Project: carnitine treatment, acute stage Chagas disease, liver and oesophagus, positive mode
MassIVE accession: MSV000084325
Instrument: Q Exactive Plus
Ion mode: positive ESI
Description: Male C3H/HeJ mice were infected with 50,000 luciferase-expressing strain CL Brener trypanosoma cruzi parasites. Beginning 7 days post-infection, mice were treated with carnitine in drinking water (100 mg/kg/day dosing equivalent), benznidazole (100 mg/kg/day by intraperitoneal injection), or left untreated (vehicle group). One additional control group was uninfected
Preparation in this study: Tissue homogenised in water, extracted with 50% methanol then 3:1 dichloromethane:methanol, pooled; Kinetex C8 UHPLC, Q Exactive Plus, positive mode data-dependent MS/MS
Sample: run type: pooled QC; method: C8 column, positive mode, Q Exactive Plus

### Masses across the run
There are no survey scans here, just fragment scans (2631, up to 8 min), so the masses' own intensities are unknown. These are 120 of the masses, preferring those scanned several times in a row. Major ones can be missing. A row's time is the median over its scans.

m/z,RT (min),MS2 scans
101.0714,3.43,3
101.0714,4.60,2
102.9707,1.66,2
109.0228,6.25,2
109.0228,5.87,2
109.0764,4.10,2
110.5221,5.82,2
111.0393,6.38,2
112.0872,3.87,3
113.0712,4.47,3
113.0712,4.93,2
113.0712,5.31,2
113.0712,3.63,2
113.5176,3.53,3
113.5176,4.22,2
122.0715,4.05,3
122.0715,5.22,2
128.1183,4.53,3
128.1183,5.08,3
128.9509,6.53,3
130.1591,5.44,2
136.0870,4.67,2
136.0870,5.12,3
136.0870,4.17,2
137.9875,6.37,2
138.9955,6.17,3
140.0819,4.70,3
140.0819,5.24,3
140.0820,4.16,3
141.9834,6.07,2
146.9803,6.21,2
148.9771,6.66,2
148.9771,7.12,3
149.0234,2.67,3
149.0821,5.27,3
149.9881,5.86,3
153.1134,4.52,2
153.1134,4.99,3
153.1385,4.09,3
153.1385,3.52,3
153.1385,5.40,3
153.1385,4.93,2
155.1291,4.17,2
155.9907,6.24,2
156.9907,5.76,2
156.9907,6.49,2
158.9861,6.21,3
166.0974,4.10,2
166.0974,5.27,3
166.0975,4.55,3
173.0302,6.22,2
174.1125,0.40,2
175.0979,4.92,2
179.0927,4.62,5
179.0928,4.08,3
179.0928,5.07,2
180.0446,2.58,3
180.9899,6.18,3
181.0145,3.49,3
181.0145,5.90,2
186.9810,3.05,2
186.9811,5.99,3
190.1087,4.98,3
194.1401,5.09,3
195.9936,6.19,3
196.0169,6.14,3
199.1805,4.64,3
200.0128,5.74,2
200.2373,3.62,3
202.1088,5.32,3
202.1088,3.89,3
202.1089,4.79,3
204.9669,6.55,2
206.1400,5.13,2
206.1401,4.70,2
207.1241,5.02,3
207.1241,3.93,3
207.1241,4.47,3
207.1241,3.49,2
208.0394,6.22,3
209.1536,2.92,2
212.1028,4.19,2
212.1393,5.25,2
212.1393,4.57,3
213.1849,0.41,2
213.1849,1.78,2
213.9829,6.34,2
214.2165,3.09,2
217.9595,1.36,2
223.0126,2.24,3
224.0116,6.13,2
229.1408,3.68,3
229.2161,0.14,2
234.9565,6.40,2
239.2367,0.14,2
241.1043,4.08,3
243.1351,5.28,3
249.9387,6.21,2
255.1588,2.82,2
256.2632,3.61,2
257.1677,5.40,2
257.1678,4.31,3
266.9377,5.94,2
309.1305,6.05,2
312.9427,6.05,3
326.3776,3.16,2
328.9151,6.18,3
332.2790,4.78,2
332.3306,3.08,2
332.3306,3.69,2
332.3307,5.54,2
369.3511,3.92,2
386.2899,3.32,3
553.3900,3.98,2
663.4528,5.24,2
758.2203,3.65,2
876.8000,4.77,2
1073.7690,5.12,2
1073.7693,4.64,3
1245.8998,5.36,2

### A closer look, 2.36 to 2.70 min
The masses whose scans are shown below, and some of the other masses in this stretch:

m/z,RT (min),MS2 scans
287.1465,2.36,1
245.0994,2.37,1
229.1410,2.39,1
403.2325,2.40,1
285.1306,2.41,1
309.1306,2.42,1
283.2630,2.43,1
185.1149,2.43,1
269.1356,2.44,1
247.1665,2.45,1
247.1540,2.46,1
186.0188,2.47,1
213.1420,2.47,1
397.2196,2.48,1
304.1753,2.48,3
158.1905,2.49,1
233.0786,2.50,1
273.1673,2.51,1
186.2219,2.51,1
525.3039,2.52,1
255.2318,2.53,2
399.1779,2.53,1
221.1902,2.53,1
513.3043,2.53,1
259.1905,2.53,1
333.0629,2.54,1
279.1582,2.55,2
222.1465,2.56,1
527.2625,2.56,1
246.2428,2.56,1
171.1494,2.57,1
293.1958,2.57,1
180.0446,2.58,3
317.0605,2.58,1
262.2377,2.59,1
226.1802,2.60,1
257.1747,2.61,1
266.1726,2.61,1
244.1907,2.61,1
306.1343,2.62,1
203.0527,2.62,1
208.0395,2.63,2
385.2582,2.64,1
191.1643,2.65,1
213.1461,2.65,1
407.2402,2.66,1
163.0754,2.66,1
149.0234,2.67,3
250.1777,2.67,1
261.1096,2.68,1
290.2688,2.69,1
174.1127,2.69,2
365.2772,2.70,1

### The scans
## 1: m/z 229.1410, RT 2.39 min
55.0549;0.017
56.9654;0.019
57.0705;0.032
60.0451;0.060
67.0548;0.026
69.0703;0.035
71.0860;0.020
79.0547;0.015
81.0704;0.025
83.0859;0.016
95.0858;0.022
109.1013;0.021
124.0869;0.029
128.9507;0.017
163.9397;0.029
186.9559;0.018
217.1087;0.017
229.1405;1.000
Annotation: Low-mass fragments fit 124.0869 C6H10N3+, 71.0860 C5H11+, 57.0705 C4H9+. No formula scored well. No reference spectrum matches.

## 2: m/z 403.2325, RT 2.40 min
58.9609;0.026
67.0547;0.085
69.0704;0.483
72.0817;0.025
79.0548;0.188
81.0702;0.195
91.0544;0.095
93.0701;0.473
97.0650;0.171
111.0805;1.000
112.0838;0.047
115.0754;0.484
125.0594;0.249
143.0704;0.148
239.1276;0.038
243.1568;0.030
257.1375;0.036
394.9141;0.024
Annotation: C20H35O8+; most likely C20H34O8 as [M+H]+. No structure assigned.
Peak assignments: 143.0704 C7H11O3+ | 125.0594 C7H9O2+ | 115.0754 C6H11O2+ | 111.0805 C7H11O+ | 97.0650 C6H9O+ | 93.0701 C7H9+ | 91.0544 C7H7+ | 81.0702 C6H9+ | 79.0548 C6H7+ | 69.0704 C5H9+ | 67.0547 C5H7+

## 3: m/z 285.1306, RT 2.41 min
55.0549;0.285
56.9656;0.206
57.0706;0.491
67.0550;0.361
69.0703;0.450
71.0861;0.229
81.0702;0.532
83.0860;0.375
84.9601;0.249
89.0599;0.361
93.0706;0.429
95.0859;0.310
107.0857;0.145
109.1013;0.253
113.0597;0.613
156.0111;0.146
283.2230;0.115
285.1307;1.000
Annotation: Low-mass fragments fit 113.0597 C6H9O2+, 109.1013 C8H13+, 107.0857 C8H11+, 95.0859 C7H11+, 93.0706 C7H9+, 89.0599 C4H9O2+, 83.0860 C6H11+, 81.0702 C6H9+, 71.0861 C5H11+, 69.0703 C5H9+, 67.0550 C5H7+, 57.0706 C4H9+, 55.0549 C4H7+. Commonly read as 89.0599 (polyethylene glycol unit), though other structures fit. No formula scored well. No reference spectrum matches.

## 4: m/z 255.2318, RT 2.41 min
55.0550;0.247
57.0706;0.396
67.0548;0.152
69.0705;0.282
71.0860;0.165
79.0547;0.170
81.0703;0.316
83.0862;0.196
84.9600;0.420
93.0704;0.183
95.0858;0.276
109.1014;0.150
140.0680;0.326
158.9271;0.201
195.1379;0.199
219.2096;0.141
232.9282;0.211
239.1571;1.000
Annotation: Ion formula C16H31O2+; adduct and structure open.
Peak assignments: 109.1014 C8H13+ | 95.0858 C7H11+ | 93.0704 C7H9+ | 83.0862 C6H11+ | 81.0703 C6H9+ | 79.0547 C6H7+ | 71.0860 C5H11+ | 69.0705 C5H9+ | 67.0548 C5H7+ | 57.0706 C4H9+ | 55.0550 C4H7+

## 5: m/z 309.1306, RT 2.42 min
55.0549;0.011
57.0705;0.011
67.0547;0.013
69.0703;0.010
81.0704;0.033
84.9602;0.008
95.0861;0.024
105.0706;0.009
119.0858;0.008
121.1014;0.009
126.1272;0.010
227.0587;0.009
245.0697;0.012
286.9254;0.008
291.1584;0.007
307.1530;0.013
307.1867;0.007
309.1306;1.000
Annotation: Tentative composition C14H22NaO6+.
Peak assignments: 309.1306 precursor | 121.1014 C9H13+ | 119.0858 C9H11+ | 105.0706 C8H9+ | 95.0861 C7H11+ | 81.0704 C6H9+ | 69.0703 C5H9+ | 67.0547 C5H7+ | 57.0705 C4H9+ | 55.0549 C4H7+

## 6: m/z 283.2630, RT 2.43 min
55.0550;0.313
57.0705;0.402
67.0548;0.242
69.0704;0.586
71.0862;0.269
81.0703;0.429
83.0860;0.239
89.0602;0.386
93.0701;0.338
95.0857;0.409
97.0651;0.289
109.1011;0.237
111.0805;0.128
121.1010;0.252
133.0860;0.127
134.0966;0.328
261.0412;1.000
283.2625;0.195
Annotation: Ion formula C18H35O2+; adduct and structure open.
Peak assignments: 283.2625 precursor | 121.1010 C9H13+ | 111.0805 C7H11O+ | 109.1011 C8H13+ | 97.0651 C6H9O+ | 95.0857 C7H11+ | 93.0701 C7H9+ | 83.0860 C6H11+ | 81.0703 C6H9+ | 71.0862 C5H11+ | 69.0704 C5H9+ | 67.0548 C5H7+ | 57.0705 C4H9+ | 55.0550 C4H7+

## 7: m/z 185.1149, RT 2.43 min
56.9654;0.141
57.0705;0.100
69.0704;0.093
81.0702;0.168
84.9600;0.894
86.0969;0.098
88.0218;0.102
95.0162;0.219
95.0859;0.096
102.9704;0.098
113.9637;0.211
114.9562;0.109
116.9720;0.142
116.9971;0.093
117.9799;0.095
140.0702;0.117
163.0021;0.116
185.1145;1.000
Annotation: Low-mass fragments fit 57.0705 C4H9+. No formula scored well. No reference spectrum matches.

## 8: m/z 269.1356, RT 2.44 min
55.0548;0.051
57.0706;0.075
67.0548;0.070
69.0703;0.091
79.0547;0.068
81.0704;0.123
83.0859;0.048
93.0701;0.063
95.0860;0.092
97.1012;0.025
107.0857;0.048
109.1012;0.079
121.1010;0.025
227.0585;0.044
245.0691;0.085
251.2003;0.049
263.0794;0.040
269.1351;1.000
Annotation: Tentative composition C12H22NaO5+. This spectrum alone may not be enough to confirm it.
Peak assignments: 269.1351 precursor | 121.1010 C9H13+ | 109.1012 C8H13+ | 107.0857 C8H11+ | 97.1012 C7H13+ | 95.0860 C7H11+ | 93.0701 C7H9+ | 83.0859 C6H11+ | 81.0704 C6H9+ | 79.0547 C6H7+ | 69.0703 C5H9+ | 67.0548 C5H7+ | 57.0706 C4H9+ | 55.0548 C4H7+

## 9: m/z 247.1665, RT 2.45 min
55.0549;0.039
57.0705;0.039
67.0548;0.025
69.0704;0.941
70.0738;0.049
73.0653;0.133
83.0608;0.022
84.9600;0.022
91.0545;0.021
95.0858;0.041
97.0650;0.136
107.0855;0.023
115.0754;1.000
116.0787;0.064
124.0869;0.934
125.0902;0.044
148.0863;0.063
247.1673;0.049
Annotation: Ion formula C12H19N6+; adduct and structure open. This scan alone may not settle the call.
Peak assignments: 247.1673 precursor | 148.0863 C8H10N3+ | 124.0869 C6H10N3+ | 95.0858 C7H11+ | 69.0704 C5H9+

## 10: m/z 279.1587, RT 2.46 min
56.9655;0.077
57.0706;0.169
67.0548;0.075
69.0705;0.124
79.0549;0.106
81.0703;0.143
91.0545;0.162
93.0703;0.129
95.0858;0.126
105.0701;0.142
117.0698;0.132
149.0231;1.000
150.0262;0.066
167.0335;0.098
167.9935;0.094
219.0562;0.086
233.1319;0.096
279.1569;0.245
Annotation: C16H23O4+; most likely C16H22O4 as [M+H]+. No structure assigned. Likely class: Benzene and substituted derivatives.
Possible structures for C16H22O4 [M+H]+ (probability): Dibutyl phthalate, CCCCOC(=O)c1ccccc1C(=O)OCCCC (13%) | Diisobutyl phthalate, CC(C)COC(=O)c1ccccc1C(=O)OCC(C)C (5%) | O=C1CCC2(CC1)OOC1(O2)C2CC3CC(C2)CC1C3 (4%) | MEHP, CCCCC(CC)COC(=O)c1ccccc1C(=O)O (3%) | none of these (75%)
Peak assignments: 279.1569 precursor | 167.0335 C8H7O4+ | 149.0231 C8H5O3+ | 117.0698 C9H9+ | 105.0701 C8H9+ | 95.0858 C7H11+ | 93.0703 C7H9+ | 91.0545 C7H7+ | 81.0703 C6H9+ | 79.0549 C6H7+ | 69.0705 C5H9+ | 67.0548 C5H7+ | 57.0706 C4H9+

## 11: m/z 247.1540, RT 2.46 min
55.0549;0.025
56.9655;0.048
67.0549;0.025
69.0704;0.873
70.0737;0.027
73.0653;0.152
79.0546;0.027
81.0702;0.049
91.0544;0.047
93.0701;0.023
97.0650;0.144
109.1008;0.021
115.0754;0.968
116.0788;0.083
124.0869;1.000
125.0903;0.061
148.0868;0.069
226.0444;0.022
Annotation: Tentative composition C12H23O5+. This ion alone may not settle the call.
Peak assignments: 115.0754 C6H11O2+ | 97.0650 C6H9O+ | 91.0544 C7H7+ | 81.0702 C6H9+ | 73.0653 C4H9O+ | 69.0704 C5H9+

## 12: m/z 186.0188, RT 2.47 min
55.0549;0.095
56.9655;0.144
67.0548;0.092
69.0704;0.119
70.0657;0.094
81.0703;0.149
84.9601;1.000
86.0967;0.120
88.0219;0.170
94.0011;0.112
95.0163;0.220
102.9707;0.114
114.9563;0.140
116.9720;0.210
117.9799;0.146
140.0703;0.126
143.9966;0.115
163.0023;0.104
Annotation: No formula scored well. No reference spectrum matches.

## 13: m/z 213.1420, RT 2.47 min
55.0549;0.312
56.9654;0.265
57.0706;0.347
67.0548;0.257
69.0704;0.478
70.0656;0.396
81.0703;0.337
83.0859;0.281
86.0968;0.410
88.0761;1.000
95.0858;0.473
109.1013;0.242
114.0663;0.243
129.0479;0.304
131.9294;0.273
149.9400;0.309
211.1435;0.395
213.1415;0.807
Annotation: Low-mass fragments fit 109.1013 C8H13+, 95.0858 C7H11+, 86.0968 C5H12N+, 83.0859 C6H11+, 81.0703 C6H9+, 70.0656 C4H8N+, 69.0704 C5H9+, 67.0548 C5H7+, 57.0706 C4H9+, 55.0549 C4H7+. Commonly read as 86.0968 (leucine or isoleucine immonium), 70.0656 (proline immonium), though other structures fit. No formula scored well. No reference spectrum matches.

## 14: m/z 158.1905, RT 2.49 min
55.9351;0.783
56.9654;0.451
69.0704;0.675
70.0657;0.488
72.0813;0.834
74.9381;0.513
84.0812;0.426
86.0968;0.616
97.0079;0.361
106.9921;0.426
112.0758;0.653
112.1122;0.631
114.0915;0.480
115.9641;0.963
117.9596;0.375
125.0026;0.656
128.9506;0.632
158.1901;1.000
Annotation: Low-mass fragments fit 86.0968 C5H12N+, 72.0813 C4H10N+. Commonly read as 86.0968 (leucine or isoleucine immonium), though other structures fit. No formula scored well. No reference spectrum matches.

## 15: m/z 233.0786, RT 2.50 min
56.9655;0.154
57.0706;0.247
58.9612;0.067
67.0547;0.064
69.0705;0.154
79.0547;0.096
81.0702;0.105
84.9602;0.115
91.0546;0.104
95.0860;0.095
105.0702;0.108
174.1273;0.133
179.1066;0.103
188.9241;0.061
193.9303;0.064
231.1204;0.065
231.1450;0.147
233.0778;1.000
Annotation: Tentative composition C11H14NaO4+. This scan alone may not settle the call.
Possible structures for C11H14O4 [M+Na]+ (probability): Dimethyl carbate, COC(=O)C1C2C=CC(C2)C1C(=O)OC (34%) | none of these (66%)
Peak assignments: 233.0778 precursor | 105.0702 C8H9+ | 95.0860 C7H11+ | 91.0546 C7H7+ | 81.0702 C6H9+ | 79.0547 C6H7+ | 69.0705 C5H9+ | 67.0547 C5H7+ | 57.0706 C4H9+

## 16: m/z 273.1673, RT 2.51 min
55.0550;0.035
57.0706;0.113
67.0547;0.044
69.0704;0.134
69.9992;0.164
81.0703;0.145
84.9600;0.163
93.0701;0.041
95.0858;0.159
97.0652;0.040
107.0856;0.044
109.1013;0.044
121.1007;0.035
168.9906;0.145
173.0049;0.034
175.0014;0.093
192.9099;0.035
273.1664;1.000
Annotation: Tentative composition C12H26NaO5+. This ion alone may not settle the call.
Peak assignments: 273.1664 precursor | 121.1007 C9H13+ | 109.1013 C8H13+ | 107.0856 C8H11+ | 97.0652 C6H9O+ | 95.0858 C7H11+ | 93.0701 C7H9+ | 81.0703 C6H9+ | 69.0704 C5H9+ | 67.0547 C5H7+ | 57.0706 C4H9+ | 55.0550 C4H7+

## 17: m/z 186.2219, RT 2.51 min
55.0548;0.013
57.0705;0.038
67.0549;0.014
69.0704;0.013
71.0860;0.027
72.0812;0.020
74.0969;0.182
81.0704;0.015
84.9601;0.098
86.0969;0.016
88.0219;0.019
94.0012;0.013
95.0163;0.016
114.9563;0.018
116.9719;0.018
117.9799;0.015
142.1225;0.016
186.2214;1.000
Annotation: Tentative composition C12H28N+.
Peak assignments: 186.2214 precursor | 86.0969 C5H12N+ | 74.0969 C4H12N+ | 72.0812 C4H10N+ | 71.0860 C5H11+ | 69.0704 C5H9+ | 57.0705 C4H9+ | 55.0548 C4H7+

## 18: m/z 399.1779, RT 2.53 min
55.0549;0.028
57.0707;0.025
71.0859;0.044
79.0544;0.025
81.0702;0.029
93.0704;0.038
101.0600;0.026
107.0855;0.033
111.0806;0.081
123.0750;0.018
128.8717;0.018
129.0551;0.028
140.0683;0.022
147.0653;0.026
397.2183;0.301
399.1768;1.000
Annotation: Tentative composition C21H28NaO6+. This ion alone may not settle the call.

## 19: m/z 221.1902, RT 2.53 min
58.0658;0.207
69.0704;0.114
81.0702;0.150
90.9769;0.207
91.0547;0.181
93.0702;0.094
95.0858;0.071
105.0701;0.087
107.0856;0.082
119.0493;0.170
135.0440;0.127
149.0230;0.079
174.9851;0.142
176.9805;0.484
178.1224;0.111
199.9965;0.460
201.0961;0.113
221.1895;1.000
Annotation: Tentative composition C15H25O+. This spectrum alone may not be enough to confirm it.

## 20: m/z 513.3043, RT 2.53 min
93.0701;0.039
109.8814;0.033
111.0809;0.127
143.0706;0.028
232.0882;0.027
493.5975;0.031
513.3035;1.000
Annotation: Low-mass fragments fit 143.0706 C7H11O3+, 111.0809 C7H11O+, 93.0701 C7H9+. Formula candidates: C27H45O9+ 0.12. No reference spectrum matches.

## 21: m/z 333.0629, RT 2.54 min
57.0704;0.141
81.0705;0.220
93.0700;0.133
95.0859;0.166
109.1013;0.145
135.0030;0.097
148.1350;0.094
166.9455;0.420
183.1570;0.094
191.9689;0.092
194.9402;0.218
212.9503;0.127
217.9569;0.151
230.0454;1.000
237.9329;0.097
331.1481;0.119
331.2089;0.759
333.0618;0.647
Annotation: Low-mass fragments fit 109.1013 C8H13+, 95.0859 C7H11+, 93.0700 C7H9+, 81.0705 C6H9+, 57.0704 C4H9+. No formula scored well. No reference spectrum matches.

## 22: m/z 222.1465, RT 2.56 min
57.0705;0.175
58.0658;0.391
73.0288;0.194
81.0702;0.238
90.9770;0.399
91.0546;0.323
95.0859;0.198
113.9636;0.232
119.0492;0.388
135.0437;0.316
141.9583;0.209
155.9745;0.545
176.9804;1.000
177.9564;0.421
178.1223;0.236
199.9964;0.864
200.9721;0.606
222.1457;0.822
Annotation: Tentative composition C11H21NNaO2+. This ion alone may not settle the call.

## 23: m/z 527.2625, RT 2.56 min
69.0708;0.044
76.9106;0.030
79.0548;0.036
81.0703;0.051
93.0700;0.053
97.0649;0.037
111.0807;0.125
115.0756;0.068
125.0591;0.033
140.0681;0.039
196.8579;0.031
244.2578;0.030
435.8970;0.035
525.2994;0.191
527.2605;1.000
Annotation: Low-mass fragments fit 115.0756 C6H11O2+, 111.0807 C7H11O+, 97.0649 C6H9O+, 93.0700 C7H9+, 81.0703 C6H9+, 79.0548 C6H7+. No formula scored well. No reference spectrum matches.

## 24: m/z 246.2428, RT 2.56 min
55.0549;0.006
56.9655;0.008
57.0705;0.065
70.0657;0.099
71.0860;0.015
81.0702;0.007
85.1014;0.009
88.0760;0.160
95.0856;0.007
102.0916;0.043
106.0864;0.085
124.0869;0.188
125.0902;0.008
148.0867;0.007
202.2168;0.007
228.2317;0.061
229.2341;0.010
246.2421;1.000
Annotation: Ion formula C14H32NO2+; adduct and structure open. Likely class: Fatty Acyls.
Peak assignments: 246.2421 precursor | 228.2317 C14H30NO+ | 85.1014 C6H13+ | 71.0860 C5H11+ | 57.0705 C4H9+

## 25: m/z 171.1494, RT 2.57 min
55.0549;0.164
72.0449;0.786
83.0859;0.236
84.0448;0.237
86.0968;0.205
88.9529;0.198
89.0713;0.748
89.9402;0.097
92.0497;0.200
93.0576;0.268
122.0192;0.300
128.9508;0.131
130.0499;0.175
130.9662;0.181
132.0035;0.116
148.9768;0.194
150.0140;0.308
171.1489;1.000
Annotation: Tentatively 3-Cyclohexyl-1,1-dimethylurea, CN(C)C(=O)NC1CCCCC1 (C9H18N2O, [M+H]+).
Possible structures for C9H18N2O [M+H]+ (probability): 3-Cyclohexyl-1,1-dimethylurea, CN(C)C(=O)NC1CCCCC1 (59%) | none of these (41%)
Peak assignments: 171.1489 precursor | 93.0576 C6H7N+• | 92.0497 C6H6N+ | 89.0713 C3H9N2O+ | 86.0968 C5H12N+ | 84.0448 C4H6NO+ | 83.0859 C6H11+ | 72.0449 C3H6NO+ | 55.0549 C4H7+

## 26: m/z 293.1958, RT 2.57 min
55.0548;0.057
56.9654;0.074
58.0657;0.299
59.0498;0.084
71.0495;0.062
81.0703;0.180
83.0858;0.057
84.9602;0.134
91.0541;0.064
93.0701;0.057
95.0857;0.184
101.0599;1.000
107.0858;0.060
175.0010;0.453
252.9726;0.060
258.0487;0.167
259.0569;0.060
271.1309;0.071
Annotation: C14H29O6+; most likely C14H28O6 as [M+H]+. No structure assigned.
Peak assignments: 107.0858 C8H11+ | 101.0599 C5H9O2+ | 95.0857 C7H11+ | 93.0701 C7H9+ | 91.0541 C7H7+ | 83.0858 C6H11+ | 81.0703 C6H9+ | 71.0495 C4H7O+ | 59.0498 C3H7O+ | 55.0548 C4H7+

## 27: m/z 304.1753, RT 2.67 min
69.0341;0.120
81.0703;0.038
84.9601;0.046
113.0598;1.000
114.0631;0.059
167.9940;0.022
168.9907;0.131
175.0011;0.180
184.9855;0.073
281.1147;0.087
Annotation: Tentatively C=C(C)C(=O)OCCOCCOCCOC(=O)C(=C)C (C14H22O6, [M+NH4]+).
Possible structures for C14H22O6 [M+NH4]+ (probability): C=C(C)C(=O)OCCOCCOCCOC(=O)C(=C)C (70%) | none of these (30%)
Peak assignments: 113.0598 C6H9O2+ | 69.0341 C4H5O+

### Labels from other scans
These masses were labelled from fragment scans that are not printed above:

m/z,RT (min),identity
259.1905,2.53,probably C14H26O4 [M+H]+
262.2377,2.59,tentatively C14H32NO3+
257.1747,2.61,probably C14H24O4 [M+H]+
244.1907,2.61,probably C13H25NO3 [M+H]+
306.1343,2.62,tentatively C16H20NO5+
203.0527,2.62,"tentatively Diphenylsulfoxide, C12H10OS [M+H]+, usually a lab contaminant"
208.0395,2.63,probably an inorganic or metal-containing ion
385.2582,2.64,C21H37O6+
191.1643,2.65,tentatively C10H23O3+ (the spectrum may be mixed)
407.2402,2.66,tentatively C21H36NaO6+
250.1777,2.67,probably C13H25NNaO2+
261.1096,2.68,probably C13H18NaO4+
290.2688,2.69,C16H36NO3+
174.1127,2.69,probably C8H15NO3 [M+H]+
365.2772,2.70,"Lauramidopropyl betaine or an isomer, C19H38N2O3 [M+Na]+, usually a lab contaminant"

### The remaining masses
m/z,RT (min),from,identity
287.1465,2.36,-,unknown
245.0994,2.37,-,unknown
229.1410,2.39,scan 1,unknown
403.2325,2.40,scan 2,probably C20H34O8 [M+H]+
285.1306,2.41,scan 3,unknown
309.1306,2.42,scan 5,tentatively C14H22NaO6+
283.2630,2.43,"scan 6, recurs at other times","C18H35O2+ (perhaps background, or a peak's tail)"
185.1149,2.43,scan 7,unknown
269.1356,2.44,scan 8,tentatively C12H22NaO5+
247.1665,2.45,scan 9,probably C12H19N6+
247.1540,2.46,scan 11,tentatively C12H23O5+
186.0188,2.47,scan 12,unknown
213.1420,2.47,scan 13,unknown
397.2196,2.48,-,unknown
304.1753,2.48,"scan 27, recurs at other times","tentatively C=C(C)C(=O)OCCOCCOCCOC(=O)C(=C)C, C14H22O6 [M+NH4]+, usually a lab contaminant (perhaps background, or a peak's tail)"
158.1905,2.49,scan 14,unknown
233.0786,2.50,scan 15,tentatively C11H14NaO4+
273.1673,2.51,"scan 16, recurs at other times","tentatively C12H26NaO5+ (perhaps background, or a peak's tail)"
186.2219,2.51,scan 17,tentatively C12H28N+
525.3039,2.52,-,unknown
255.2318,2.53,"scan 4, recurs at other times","C16H31O2+ (perhaps background, or a peak's tail)"
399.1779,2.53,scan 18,tentatively C21H28NaO6+
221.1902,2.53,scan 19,tentatively C15H25O+
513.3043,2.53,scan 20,unknown
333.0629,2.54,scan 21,unknown
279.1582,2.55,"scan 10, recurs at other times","probably C16H22O4 [M+H]+ (perhaps background, or a peak's tail)"
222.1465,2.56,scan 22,tentatively C11H21NNaO2+
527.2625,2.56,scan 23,unknown
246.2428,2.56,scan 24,C14H32NO2+
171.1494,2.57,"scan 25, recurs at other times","tentatively 3-Cyclohexyl-1,1-dimethylurea, C9H18N2O [M+H]+ (perhaps background, or a peak's tail)"
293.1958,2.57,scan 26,probably C14H28O6 [M+H]+
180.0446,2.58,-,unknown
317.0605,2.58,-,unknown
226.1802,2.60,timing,probably [M+H-H2O]+ of the molecule that gives 244.1907 (C13H25NO3)
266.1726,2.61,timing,probably [M+Na]+ of the molecule that gives 244.1907 (C13H25NO3)
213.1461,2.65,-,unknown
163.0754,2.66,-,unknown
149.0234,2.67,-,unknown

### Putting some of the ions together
- At 2.61 min, 3 masses probably come from one molecule, C13H25NO3: 244.1907 [M+H]+, 266.1726 [M+Na]+ and 226.1802 [M+H-H2O]+.